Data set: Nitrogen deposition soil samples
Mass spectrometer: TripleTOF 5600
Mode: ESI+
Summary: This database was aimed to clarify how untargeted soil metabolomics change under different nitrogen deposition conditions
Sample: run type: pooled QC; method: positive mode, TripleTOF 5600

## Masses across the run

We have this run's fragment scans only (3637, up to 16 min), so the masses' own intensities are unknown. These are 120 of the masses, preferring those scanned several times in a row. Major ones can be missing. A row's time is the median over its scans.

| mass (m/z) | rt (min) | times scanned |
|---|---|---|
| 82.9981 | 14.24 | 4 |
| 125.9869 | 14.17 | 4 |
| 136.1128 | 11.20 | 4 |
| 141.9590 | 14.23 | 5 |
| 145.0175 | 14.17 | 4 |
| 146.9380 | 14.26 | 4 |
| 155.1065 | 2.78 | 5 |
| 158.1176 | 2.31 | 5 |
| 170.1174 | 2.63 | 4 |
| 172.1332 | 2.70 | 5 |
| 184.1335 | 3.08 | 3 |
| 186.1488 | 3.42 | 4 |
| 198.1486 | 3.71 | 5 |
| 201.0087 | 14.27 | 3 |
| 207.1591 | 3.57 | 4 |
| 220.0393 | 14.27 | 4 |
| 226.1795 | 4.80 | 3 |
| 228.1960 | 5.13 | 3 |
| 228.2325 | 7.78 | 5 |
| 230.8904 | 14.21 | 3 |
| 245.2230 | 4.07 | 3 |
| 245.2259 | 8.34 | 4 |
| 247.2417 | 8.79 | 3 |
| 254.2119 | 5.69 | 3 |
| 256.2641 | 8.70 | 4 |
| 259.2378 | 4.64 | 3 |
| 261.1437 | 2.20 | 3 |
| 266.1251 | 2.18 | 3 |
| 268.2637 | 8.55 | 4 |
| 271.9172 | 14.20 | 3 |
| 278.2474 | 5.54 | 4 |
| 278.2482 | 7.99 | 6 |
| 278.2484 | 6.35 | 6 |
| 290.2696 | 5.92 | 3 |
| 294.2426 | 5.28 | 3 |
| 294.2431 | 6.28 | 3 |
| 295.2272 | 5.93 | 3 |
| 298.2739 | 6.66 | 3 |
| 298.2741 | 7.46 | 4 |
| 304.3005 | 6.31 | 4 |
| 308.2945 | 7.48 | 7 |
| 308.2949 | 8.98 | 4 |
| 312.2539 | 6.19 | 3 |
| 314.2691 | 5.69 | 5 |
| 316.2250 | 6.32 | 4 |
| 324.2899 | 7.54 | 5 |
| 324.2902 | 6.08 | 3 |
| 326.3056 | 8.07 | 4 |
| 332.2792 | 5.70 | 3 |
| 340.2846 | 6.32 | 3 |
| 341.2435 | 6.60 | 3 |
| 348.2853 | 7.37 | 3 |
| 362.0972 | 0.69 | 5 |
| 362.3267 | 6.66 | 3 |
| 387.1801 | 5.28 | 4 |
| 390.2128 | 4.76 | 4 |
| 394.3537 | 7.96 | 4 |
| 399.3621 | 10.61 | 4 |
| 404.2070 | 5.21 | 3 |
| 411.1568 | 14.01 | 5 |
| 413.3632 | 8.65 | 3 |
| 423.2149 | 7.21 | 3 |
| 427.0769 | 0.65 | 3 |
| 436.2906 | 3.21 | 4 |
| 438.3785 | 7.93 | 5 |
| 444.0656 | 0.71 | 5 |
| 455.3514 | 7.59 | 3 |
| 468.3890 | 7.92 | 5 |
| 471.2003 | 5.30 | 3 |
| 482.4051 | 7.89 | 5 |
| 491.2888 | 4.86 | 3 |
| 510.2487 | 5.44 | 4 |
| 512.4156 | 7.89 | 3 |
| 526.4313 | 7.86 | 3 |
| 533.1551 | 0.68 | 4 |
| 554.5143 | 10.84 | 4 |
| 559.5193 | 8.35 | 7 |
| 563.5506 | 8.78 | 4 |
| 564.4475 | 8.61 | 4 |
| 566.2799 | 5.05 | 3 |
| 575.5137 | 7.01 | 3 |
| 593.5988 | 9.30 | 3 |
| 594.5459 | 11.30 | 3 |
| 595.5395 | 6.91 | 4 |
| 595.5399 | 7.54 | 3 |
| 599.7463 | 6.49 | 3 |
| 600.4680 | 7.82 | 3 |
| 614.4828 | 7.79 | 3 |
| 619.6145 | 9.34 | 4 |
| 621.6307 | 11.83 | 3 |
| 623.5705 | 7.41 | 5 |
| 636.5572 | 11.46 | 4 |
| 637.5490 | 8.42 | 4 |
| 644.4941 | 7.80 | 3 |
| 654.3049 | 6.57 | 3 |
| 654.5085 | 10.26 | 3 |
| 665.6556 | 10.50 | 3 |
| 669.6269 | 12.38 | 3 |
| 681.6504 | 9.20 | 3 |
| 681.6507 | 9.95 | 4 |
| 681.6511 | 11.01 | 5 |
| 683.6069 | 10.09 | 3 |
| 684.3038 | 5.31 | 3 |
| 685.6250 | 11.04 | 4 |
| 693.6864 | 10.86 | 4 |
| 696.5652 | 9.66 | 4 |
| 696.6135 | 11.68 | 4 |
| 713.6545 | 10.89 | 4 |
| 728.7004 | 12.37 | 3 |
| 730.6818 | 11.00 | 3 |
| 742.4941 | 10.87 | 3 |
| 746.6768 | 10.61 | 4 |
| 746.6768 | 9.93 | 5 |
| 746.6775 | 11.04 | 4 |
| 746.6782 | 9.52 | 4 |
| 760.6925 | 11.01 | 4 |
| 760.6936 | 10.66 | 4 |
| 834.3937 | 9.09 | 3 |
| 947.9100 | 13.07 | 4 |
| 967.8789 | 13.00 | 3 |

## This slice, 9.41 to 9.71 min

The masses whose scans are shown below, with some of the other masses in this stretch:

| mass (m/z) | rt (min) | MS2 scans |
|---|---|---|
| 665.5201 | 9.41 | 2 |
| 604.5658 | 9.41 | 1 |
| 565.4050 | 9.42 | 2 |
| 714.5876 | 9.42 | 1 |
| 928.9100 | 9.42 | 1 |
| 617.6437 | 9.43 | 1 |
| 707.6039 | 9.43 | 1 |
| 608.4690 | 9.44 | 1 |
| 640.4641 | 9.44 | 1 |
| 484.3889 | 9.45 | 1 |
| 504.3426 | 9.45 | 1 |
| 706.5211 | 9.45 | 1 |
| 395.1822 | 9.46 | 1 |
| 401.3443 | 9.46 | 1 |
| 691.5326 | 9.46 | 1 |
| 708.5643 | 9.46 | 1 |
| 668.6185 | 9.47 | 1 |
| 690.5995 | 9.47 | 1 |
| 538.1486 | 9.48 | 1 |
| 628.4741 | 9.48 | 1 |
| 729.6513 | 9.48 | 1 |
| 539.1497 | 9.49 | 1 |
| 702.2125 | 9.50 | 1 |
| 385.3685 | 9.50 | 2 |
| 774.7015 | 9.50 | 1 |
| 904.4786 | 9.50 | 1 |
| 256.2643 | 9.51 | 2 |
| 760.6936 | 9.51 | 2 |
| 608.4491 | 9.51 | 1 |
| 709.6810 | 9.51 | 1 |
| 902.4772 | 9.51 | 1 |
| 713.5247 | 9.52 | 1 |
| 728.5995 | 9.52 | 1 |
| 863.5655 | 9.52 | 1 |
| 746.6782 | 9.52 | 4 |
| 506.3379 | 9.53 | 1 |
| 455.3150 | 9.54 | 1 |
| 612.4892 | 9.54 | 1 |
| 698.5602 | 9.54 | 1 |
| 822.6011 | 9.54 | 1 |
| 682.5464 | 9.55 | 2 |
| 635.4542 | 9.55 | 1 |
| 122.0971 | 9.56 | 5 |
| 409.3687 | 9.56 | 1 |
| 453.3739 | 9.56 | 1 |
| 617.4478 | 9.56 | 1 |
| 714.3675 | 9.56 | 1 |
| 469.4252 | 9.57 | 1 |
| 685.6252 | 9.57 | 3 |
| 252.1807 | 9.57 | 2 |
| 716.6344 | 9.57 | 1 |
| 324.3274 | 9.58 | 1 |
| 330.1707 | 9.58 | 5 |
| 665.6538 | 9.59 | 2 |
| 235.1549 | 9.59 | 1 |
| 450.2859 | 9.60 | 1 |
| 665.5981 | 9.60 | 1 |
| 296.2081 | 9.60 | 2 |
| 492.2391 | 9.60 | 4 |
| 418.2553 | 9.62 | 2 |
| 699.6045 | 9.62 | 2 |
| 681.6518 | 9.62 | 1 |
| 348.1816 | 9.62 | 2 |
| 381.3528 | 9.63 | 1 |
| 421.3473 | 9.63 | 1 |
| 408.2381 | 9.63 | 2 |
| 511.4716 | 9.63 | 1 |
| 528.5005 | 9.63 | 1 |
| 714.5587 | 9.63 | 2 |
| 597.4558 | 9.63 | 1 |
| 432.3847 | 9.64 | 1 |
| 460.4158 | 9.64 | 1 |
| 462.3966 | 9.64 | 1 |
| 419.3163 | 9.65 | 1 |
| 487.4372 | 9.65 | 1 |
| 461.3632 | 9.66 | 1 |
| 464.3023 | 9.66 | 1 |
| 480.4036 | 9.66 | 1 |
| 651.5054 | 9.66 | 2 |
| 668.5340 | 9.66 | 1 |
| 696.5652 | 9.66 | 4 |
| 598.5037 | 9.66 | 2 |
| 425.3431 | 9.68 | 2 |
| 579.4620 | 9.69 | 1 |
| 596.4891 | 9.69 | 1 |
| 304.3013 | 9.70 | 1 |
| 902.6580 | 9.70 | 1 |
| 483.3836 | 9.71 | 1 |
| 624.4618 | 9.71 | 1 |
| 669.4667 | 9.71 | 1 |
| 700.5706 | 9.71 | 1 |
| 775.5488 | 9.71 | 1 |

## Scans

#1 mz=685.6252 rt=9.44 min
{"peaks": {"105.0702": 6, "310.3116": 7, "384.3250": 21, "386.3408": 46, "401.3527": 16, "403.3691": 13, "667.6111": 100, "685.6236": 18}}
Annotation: C44H81N2O3+; most likely C44H80N2O3 as [M+H]+. No structure assigned. Likely class: Fatty Acyls.
Candidates for C44H80N2O3 [M+H]+, with the chance of each:
0.16 CCCCCCCCCCCCCCCCCC(=O)NCc1cccc(CNC(=O)CCCCCCCCCCC(O)CCCCCC)c1
0.03 CCCCCCCCCCCCCCCCCC(=O)NCc1cccc(CNC(=O)CCCCCCCCCCCCCCCCCO)c1 (in silico)
0.81 none of these
Peak formulas, by exact mass:
m/z 685.6236 C44H81N2O3+ precursor
m/z 667.6111 C44H79N2O2+ (loss of H2O)
m/z 403.3691 C26H47N2O+
m/z 401.3527 C26H45N2O+
m/z 386.3408 C26H44NO+
m/z 384.3250 C26H42NO+
m/z 310.3116 C20H40NO+
m/z 105.0702 C8H9+

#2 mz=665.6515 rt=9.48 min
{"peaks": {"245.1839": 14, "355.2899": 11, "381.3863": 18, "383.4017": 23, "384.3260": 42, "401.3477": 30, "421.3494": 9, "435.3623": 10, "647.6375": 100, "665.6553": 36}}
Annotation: Ion formula probably C42H85N2O3+. A better scan would help confirm this.

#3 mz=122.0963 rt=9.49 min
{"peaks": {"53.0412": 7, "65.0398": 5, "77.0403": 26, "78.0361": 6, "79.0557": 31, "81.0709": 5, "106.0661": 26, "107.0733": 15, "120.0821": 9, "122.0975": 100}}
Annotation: Composition C8H12N+; not identified further.

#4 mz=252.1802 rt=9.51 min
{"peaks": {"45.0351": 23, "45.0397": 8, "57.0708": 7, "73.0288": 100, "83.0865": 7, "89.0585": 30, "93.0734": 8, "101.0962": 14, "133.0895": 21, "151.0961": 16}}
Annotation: Composition C11H26NO5+; not identified further.
Peak formulas, by exact mass:
m/z 151.0961 C6H15O4+
m/z 101.0962 C6H13O+
m/z 89.0585 C4H9O2+
m/z 83.0865 C6H11+
m/z 73.0288 C3H5O2+
m/z 57.0708 C4H9+

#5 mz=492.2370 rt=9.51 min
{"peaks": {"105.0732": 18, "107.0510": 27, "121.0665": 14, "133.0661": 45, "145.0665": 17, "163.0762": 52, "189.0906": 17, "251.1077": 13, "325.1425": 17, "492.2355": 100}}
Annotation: C29H34NO6+; most likely C29H30O6 as [M+NH4]+. No structure assigned.
Candidates for C29H30O6 [M+NH4]+, with the chance of each:
0.09 c1ccc(OCC2CO2)c(Cc2cccc(Cc3ccccc3OCC3CO3)c2OCC2CO2)c1
0.06 CC(c1ccc(OCC2CO2)cc1)(c1ccc(OCC2CO2)cc1)c1ccc(OCC2CO2)cc1
0.04 c1cc(OCC2CO2)ccc1Cc1ccc(Cc2ccc(OCC3CO3)cc2)c(OCC2CO2)c1
0.81 none of these
Peak formulas, by exact mass:
m/z 492.2355 C29H34NO6+ precursor
m/z 325.1425 C20H21O4+
m/z 251.1077 C17H15O2+
m/z 189.0906 C12H13O2+
m/z 163.0762 C10H11O2+
m/z 133.0661 C9H9O+

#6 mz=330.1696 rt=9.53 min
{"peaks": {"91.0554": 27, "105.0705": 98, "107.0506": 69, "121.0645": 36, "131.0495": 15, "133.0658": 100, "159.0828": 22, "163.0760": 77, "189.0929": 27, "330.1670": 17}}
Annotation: Formula C19H20O4, ion [M+NH4]+. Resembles 2,2`-{Methylenebis[(4,1-phenylene)oxymethylene]}bis(oxirane) (C1OC1COc1ccc(Cc2ccc(OCC3CO3)cc2)cc1) but not peak for peak; possibly an isomer.
Peak formulas, by exact mass:
m/z 330.1670 C19H24NO4+ precursor
m/z 163.0760 C10H11O2+
m/z 133.0658 C9H9O+
m/z 121.0645 C8H9O+
m/z 91.0554 C7H7+

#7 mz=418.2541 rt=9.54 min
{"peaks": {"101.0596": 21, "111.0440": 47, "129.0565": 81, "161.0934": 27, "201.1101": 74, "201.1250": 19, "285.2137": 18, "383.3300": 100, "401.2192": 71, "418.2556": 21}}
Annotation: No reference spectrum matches. No confident formula.

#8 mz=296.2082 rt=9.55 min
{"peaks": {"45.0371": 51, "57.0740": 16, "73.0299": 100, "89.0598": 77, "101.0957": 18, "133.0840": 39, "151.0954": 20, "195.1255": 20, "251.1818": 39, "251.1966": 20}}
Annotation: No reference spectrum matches. No confident formula. Fragments with one fitting formula: 89.0598 C4H9O2+. Possible markers: 89.0598 (polyethylene glycol unit).

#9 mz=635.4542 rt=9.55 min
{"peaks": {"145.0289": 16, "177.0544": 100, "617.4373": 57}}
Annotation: Tentatively COc1cc(C=CC(=O)OCCCCCCCCCCCCCCCCCCCCCCCC(=O)OCC(O)CO)ccc1O or a related isomer (C37H62O8, [M+H]+). Likely class: Cinnamic acids and derivatives.
Candidates for C37H62O8 [M+H]+, with the chance of each:
0.36 COc1cc(C=CC(=O)OCCCCCCCCCCCCCCCCCCCCCCCC(=O)OCC(O)CO)ccc1O
0.04 COc1cc(C=CC(=O)OCC(O)COC(=O)CCCCCCCCCCCCCCCCCCCCCCCO)ccc1O (in silico)
0.60 none of these
Peak formulas, by exact mass:
m/z 617.4373 C37H61O7+ (loss of H2O)
m/z 177.0544 C10H9O3+
m/z 145.0289 C9H5O2+

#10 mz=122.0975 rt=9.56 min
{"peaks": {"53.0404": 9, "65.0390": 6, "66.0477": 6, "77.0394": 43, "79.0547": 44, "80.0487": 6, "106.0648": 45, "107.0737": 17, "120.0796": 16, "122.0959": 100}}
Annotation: Composition C8H12N+; not identified further.
Peak formulas, by exact mass:
m/z 122.0959 C8H12N+ precursor
m/z 107.0737 C7H9N+•
m/z 106.0648 C7H8N+ (loss of CH4)
m/z 80.0487 C5H6N+ (loss of C3H6)
m/z 79.0547 C6H7+ (loss of C2H5N)
m/z 77.0394 C6H5+ (loss of C2H7N)
m/z 65.0390 C5H5+ (loss of C3H7N)

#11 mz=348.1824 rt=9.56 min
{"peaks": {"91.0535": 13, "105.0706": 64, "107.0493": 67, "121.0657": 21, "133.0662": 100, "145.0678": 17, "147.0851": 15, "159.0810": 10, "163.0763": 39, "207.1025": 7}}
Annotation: C19H26NO5+; most likely C19H22O5 as [M+NH4]+. No structure assigned.
Candidates for C19H22O5 [M+NH4]+, with the chance of each:
0.18 OCC(O)COc1ccc(Cc2ccc(OCC3CO3)cc2)cc1
0.06 OCC(O)COc1ccccc1Cc1ccccc1OCC1CO1
0.05 OCC(O)COc1ccccc1Cc1ccc(OCC2CO2)cc1
0.71 none of these
Peak formulas, by exact mass:
m/z 207.1025 C12H15O3+
m/z 163.0763 C10H11O2+
m/z 159.0810 C11H11O+
m/z 133.0662 C9H9O+
m/z 121.0657 C8H9O+
m/z 107.0493 C7H7O+
m/z 105.0706 C8H9+
m/z 91.0535 C7H7+

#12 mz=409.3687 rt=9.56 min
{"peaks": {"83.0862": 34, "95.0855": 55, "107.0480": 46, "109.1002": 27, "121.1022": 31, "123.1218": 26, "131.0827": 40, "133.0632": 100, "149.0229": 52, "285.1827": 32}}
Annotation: Ion formula probably C26H49O3+.

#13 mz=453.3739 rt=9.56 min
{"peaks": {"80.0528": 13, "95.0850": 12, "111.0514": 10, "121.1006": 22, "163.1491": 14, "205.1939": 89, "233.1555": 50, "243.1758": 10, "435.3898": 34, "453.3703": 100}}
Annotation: Ion formula probably C31H49O2+.
Peak formulas, by exact mass:
m/z 453.3703 C31H49O2+ precursor
m/z 243.1758 C17H23O+
m/z 233.1555 C15H21O2+
m/z 205.1939 C15H25+
m/z 163.1491 C12H19+
m/z 121.1006 C9H13+
m/z 95.0850 C7H11+

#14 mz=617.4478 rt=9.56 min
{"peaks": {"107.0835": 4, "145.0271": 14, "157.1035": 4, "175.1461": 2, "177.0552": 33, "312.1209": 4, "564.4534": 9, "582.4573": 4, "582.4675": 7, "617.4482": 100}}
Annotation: Appears at about the same time as scan 9, and the two masses fit one molecule, C37H62O8, as [M+H]+ there and [M+H-H2O]+ here. Without that clue: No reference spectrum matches. No confident formula.

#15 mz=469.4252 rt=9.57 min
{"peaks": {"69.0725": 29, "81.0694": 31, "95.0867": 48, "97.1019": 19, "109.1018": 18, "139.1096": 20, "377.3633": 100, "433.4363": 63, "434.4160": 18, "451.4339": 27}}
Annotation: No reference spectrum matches. No confident formula. Fragments with one fitting formula: 109.1018 C8H13+, 97.1019 C7H13+, 95.0867 C7H11+.

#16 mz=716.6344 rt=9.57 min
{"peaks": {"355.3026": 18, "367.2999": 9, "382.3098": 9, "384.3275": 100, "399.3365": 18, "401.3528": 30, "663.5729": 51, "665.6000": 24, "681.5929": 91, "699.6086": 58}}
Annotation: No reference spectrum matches. Candidate ion formulas, none certain: C42H87NO5P+ 0.09. Neutral losses: NH3 to 699.6086.

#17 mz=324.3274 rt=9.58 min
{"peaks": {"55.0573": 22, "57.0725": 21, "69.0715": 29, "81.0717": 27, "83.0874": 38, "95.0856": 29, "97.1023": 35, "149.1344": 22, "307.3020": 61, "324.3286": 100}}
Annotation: Composition C21H42NO+; not identified further. A better scan would help confirm this.

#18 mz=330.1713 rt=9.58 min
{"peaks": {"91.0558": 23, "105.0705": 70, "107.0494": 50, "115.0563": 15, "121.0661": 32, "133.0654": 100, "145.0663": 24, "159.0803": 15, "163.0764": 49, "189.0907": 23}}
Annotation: [M+NH4]+ of C19H20O4. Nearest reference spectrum 2,2`-{Methylenebis[(4,1-phenylene)oxymethylene]}bis(oxirane), c1cc(OCC2CO2)ccc1Cc1ccc(OCC2CO2)cc1; the fit is partial, so an isomer is as likely.
Peak formulas, by exact mass:
m/z 189.0907 C12H13O2+
m/z 163.0764 C10H11O2+
m/z 159.0803 C11H11O+
m/z 133.0654 C9H9O+
m/z 121.0661 C8H9O+
m/z 107.0494 C7H7O+

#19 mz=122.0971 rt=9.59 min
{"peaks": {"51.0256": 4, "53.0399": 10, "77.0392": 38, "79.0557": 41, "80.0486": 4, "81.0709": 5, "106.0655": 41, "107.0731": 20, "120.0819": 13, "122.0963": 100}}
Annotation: Composition C8H12N+; not identified further. Likely class: Pyridines and derivatives.
Peak formulas, by exact mass:
m/z 122.0963 C8H12N+ precursor
m/z 107.0731 C7H9N+•
m/z 106.0655 C7H8N+ (loss of CH4)
m/z 81.0709 C6H9+ (loss of C2H3N)
m/z 80.0486 C5H6N+ (loss of C3H6)
m/z 77.0392 C6H5+ (loss of C2H7N)
m/z 53.0399 C4H5+ (loss of C4H7N)

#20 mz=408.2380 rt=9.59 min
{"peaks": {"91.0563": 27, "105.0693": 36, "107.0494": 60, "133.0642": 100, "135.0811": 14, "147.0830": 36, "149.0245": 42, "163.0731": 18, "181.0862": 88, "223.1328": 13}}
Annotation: C22H34NO6+; most likely C22H30O6 as [M+NH4]+. No structure assigned.
Peak formulas, by exact mass:
m/z 223.1328 C13H19O3+
m/z 181.0862 C10H13O3+
m/z 149.0245 C8H5O3+
m/z 135.0811 C9H11O+
m/z 133.0642 C9H9O+
m/z 107.0494 C7H7O+
m/z 105.0693 C8H9+

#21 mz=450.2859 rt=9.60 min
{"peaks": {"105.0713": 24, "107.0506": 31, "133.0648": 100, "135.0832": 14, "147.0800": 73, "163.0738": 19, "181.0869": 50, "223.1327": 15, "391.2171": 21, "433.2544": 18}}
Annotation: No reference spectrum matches. No confident formula.

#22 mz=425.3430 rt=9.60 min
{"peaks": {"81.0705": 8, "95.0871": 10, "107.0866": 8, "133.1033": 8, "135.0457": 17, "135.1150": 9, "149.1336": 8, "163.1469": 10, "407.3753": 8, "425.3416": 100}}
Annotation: Ion formula probably C29H45O2+. A better scan would help confirm this.

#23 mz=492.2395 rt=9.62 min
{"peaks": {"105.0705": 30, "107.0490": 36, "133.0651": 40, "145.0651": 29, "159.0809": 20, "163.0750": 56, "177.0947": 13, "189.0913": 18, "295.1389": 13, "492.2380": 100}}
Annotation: C29H34NO6+; most likely C29H30O6 as [M+NH4]+. No structure assigned.
Candidates for C29H30O6 [M+NH4]+, with the chance of each:
0.12 CC(c1ccc(OCC2CO2)cc1)(c1ccc(OCC2CO2)cc1)c1ccc(OCC2CO2)cc1
0.05 c1cc(OCC2CO2)ccc1Cc1ccc(OCC2CO2)c(Cc2ccc(OCC3CO3)cc2)c1
0.83 none of these
Peak formulas, by exact mass:
m/z 492.2380 C29H34NO6+ precursor
m/z 189.0913 C12H13O2+
m/z 163.0750 C10H11O2+
m/z 159.0809 C11H11O+
m/z 145.0651 C10H9O+
m/z 133.0651 C9H9O+
m/z 107.0490 C7H7O+
m/z 105.0705 C8H9+

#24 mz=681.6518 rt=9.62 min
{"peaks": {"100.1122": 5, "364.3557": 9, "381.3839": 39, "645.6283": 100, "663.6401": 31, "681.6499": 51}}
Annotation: C42H85N2O4+; most likely C42H84N2O4 as [M+H]+. No structure assigned.
Candidates for C42H84N2O4 [M+H]+, with the chance of each:
0.46 CCCCCCC(O)CCCCCCCCCCC(=O)NCCCCCCNC(=O)CCCCCCCCCCC(O)CCCCCC
0.05 CCCCCCCCC(O)CCCCCCCCC(=O)NCCCCCCNC(=O)CCCCCCCCC(O)CCCCCCCC
0.49 none of these
Peak formulas, by exact mass:
m/z 681.6499 C42H85N2O4+ precursor
m/z 663.6401 C42H83N2O3+ (loss of H2O)
m/z 645.6283 C42H81N2O2+ (loss of 2 H2O)
m/z 381.3839 C24H49N2O+
m/z 364.3557 C24H46NO+
m/z 100.1122 C6H14N+

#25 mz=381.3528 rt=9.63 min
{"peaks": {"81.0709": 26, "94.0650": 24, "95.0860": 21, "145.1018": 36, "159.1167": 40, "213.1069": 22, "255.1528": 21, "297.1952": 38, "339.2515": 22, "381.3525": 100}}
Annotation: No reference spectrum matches. No confident formula. Fragments with one fitting formula: 159.1167 C12H15+, 145.1018 C11H13+, 95.0860 C7H11+, 94.0650 C6H8N+, 81.0709 C6H9+.

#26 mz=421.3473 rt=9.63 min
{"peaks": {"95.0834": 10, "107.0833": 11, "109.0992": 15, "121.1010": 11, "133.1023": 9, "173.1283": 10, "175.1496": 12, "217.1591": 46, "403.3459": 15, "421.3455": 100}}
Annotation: Composition C30H45O+; not identified further.

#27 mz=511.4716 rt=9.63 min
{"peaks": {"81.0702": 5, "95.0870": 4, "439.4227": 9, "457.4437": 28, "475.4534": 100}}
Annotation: Ion formula probably C32H63O4+. Another ion of the same compound would help confirm this.
Peak formulas, by exact mass:
m/z 475.4534 C32H59O2+ (loss of 2 H2O)
m/z 457.4437 C32H57O+ (loss of 3 H2O)
m/z 81.0702 C6H9+

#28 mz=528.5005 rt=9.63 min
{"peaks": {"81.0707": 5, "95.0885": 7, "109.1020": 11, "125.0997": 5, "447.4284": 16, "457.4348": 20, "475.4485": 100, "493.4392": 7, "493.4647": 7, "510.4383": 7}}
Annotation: Ion formula probably C32H66NO4+.
Peak formulas, by exact mass:
m/z 493.4647 C32H61O3+ (loss of H2O + NH3)
m/z 475.4485 C32H59O2+ (loss of 2 H2O + NH3)
m/z 109.1020 C8H13+
m/z 81.0707 C6H9+

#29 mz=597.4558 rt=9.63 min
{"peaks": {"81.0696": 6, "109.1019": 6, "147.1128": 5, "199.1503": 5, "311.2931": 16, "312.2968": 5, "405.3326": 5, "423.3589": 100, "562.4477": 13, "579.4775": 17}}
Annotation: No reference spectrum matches. No confident formula. Fragments with one fitting formula: 109.1019 C8H13+, 81.0696 C6H9+.

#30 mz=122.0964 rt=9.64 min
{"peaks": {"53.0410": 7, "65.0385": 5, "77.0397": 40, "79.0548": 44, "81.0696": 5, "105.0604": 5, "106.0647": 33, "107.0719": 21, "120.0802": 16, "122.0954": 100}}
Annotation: C8H12N+; most likely C8H11N as [M+H]+. No structure assigned. Likely class: Pyridines and derivatives.
Candidates for C8H11N [M+H]+, with the chance of each:
0.28 2,4,6-Trimethylpyridine, Cc1cc(C)nc(C)c1
0.06 2,3,6-trimethylpyridine, Cc1ccc(C)c(C)n1
0.04 2,3,5-Trimethylpyridine, Cc1cnc(C)c(C)c1
0.62 none of these
Peak formulas, by exact mass:
m/z 122.0954 C8H12N+ precursor
m/z 107.0719 C7H9N+•
m/z 106.0647 C7H8N+ (loss of CH4)
m/z 81.0696 C6H9+ (loss of C2H3N)
m/z 79.0548 C6H7+ (loss of C2H5N)
m/z 77.0397 C6H5+ (loss of C2H7N)
m/z 65.0385 C5H5+ (loss of C3H7N)

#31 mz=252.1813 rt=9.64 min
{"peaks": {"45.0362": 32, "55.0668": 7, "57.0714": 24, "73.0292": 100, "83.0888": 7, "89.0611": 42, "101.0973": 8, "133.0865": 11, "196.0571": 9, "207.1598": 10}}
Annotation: Composition C11H26NO5+; not identified further. Another ion of the same compound would help confirm this.
Peak formulas, by exact mass:
m/z 207.1598 C10H23O4+ (loss of CH3NO)
m/z 133.0865 C6H13O3+
m/z 101.0973 C6H13O+
m/z 73.0292 C3H5O2+

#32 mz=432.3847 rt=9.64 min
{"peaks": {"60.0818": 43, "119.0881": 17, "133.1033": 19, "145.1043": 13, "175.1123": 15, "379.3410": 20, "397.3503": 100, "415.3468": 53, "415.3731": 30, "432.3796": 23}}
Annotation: Ion formula probably C28H50NO2+.

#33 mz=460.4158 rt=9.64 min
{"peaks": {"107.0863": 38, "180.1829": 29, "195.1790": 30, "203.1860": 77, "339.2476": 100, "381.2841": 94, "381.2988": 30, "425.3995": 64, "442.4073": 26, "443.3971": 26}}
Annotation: Composition C30H54NO2+; not identified further.

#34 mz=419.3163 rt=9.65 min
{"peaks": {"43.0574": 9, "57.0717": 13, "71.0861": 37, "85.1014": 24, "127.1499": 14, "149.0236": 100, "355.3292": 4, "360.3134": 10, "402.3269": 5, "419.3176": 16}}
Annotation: [M+H]+ of C26H42O4; probably Diisononyl phthalate, CC(C)CCCCCCOC(=O)c1ccccc1C(=O)OCCCCCCC(C)C or a near isomer.
Peak formulas, by exact mass:
m/z 419.3176 C26H43O4+ precursor
m/z 149.0236 C8H5O3+
m/z 85.1014 C6H13+
m/z 71.0861 C5H11+

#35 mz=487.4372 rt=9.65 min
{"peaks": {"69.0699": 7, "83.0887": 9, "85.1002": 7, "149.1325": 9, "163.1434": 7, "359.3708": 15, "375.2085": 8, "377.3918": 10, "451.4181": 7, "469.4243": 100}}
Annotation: Ion formula probably C29H59O5+. Another ion of the same compound would help confirm this.
Peak formulas, by exact mass:
m/z 469.4243 C29H57O4+ (loss of H2O)
m/z 451.4181 C29H55O3+ (loss of 2 H2O)
m/z 149.1325 C11H17+
m/z 85.1002 C6H13+
m/z 69.0699 C5H9+

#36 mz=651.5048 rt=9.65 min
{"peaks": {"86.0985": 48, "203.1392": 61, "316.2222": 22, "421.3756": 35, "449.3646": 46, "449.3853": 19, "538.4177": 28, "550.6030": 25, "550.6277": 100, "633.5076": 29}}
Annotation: C36H67N4O6+; most likely C36H66N4O6 as [M+H]+. No structure assigned.
Peak formulas, by exact mass:
m/z 538.4177 C30H56N3O5+
m/z 449.3646 C28H49O4+
m/z 421.3756 C21H49N4O4+
m/z 316.2222 C15H30N3O4+
m/z 203.1392 C9H19N2O3+

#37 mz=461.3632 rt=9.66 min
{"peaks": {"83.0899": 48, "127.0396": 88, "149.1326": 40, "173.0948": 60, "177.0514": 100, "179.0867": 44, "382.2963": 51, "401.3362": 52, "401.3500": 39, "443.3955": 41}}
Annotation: Ion formula probably C29H49O4+.

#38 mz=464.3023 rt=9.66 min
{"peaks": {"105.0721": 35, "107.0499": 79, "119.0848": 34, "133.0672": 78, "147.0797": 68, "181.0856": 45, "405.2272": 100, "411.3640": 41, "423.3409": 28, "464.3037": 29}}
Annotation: Composition C26H42NO6+; not identified further.
Peak formulas, by exact mass:
m/z 464.3037 C26H42NO6+ precursor
m/z 405.2272 C23H33O6+ (loss of C3H9N)
m/z 181.0856 C10H13O3+
m/z 147.0797 C10H11O+
m/z 119.0848 C9H11+
m/z 107.0499 C7H7O+

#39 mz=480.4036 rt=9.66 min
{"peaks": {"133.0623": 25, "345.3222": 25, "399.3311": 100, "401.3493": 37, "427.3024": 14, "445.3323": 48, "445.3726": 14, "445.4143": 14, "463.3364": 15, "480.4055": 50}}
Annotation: Ion formula probably C29H54NO4+.

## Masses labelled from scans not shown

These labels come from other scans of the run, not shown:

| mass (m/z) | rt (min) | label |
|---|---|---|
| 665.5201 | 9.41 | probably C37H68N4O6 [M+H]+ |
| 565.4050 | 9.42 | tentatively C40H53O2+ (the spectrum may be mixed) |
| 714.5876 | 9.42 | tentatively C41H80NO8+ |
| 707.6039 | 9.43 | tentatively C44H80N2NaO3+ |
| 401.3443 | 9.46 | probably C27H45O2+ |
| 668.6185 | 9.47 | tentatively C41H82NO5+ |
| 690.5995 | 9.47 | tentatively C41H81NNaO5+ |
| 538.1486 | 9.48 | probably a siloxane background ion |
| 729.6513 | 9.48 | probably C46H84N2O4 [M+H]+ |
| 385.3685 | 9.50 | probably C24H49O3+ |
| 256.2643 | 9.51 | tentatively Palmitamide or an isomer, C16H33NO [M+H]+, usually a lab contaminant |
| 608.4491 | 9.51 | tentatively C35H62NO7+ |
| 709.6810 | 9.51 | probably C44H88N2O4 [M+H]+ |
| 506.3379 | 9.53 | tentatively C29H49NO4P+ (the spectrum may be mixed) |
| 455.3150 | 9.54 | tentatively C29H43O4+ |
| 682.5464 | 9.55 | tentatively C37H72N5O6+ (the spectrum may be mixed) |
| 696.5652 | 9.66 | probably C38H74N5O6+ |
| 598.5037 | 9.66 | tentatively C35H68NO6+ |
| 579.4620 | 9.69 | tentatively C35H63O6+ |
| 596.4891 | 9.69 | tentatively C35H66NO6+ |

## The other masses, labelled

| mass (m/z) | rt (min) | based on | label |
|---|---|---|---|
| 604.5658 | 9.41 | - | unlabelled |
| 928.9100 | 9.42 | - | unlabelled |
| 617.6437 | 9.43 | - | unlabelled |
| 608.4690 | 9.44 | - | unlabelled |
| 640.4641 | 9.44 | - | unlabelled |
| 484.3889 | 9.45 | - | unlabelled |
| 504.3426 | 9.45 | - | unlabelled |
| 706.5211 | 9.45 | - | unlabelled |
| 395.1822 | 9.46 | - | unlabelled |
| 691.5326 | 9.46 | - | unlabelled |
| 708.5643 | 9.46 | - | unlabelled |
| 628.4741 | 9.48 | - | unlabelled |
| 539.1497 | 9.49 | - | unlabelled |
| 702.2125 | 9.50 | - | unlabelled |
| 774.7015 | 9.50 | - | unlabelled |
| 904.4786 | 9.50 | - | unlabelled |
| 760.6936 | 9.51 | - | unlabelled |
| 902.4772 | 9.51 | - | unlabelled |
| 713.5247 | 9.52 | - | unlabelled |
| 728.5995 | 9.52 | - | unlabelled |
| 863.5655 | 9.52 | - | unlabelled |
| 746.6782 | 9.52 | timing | probably [M+NH4]+ of the molecule that gives 729.6513 (C46H84N2O4) |
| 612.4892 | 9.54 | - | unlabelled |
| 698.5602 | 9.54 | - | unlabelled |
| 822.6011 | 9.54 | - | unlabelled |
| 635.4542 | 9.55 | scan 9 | tentatively COc1cc(C=CC(=O)OCCCCCCCCCCCCCCCCCCCCCCCC(=O)OCC(O)CO)ccc1O or an isomer, C37H62O8 [M+H]+ |
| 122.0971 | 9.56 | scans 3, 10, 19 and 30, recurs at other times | probably C8H11N [M+H]+ (perhaps background, or a peak's tail) |
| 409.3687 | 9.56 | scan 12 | tentatively C26H49O3+ |
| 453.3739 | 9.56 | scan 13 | tentatively C31H49O2+ |
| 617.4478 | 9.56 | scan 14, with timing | probably [M+H-H2O]+ of the molecule that gives 635.4542 (C37H62O8) |
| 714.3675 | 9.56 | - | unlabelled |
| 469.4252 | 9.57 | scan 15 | unlabelled |
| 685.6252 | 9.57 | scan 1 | probably C44H80N2O3 [M+H]+ |
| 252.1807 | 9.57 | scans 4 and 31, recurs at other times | C11H26NO5+ (perhaps background, or a peak's tail) |
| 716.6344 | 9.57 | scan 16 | unlabelled |
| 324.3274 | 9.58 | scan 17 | probably C21H42NO+ |
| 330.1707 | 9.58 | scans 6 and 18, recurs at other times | tentatively 2,2`-{Methylenebis[(4,1-phenylene)oxymethylene]}bis(oxirane) or an isomer, C19H20O4 [M+NH4]+, usually a lab contaminant (perhaps background, or a peak's tail) |
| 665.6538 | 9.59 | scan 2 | tentatively C42H85N2O3+ |
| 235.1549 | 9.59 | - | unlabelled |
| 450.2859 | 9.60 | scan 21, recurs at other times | unlabelled (perhaps background, or a peak's tail) |
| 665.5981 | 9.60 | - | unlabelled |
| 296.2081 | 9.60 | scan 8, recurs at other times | unlabelled (perhaps background, or a peak's tail) |
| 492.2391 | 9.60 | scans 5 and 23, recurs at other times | probably C29H30O6 [M+NH4]+ (perhaps background, or a peak's tail) |
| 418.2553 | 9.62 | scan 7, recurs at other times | unlabelled (perhaps background, or a peak's tail) |
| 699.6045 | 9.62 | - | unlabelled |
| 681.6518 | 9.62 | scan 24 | probably C42H84N2O4 [M+H]+ |
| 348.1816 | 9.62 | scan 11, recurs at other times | probably C19H22O5 [M+NH4]+ (perhaps background, or a peak's tail) |
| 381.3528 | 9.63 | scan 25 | unlabelled |
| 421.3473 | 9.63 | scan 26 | probably C30H45O+ |
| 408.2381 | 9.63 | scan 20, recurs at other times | probably C22H30O6 [M+NH4]+ (perhaps background, or a peak's tail) |
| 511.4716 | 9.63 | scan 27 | tentatively C32H63O4+ |
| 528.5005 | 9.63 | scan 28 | tentatively C32H66NO4+ |
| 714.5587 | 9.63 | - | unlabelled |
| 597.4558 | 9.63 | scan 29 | unlabelled |
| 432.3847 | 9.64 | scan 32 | tentatively C28H50NO2+ |
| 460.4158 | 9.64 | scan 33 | probably C30H54NO2+ |
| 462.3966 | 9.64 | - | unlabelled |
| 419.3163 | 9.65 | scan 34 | likely Diisononyl phthalate or an isomer, C26H42O4 [M+H]+, usually a lab contaminant |
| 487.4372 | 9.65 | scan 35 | tentatively C29H59O5+ |
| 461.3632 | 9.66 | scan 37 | tentatively C29H49O4+ |
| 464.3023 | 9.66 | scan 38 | C26H42NO6+ |
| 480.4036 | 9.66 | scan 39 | tentatively C29H54NO4+ |
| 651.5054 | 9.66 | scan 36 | probably C36H66N4O6 [M+H]+ |
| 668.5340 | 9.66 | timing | probably [M+NH4]+ of the molecule that gives 651.5054 (C36H66N4O6) |
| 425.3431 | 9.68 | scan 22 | tentatively C29H45O2+ |
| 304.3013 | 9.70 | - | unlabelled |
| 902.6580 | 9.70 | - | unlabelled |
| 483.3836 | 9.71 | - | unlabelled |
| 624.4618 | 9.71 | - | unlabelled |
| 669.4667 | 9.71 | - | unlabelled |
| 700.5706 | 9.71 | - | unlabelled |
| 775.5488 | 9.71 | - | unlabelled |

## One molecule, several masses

- At 9.48 min, 2 masses probably come from one molecule, C46H84N2O4: 729.6513 [M+H]+ and 746.6782 [M+NH4]+.
- At 9.55 min, 2 masses probably come from one molecule, tentatively COc1cc(C=CC(=O)OCCCCCCCCCCCCCCCCCCCCCCCC(=O)OCC(O)CO)ccc1O or an isomer (C37H62O8): 635.4542 [M+H]+ and 617.4478 [M+H-H2O]+.
- At 9.66 min, 2 masses probably come from one molecule, C36H66N4O6: 651.5054 [M+H]+ and 668.5340 [M+NH4]+.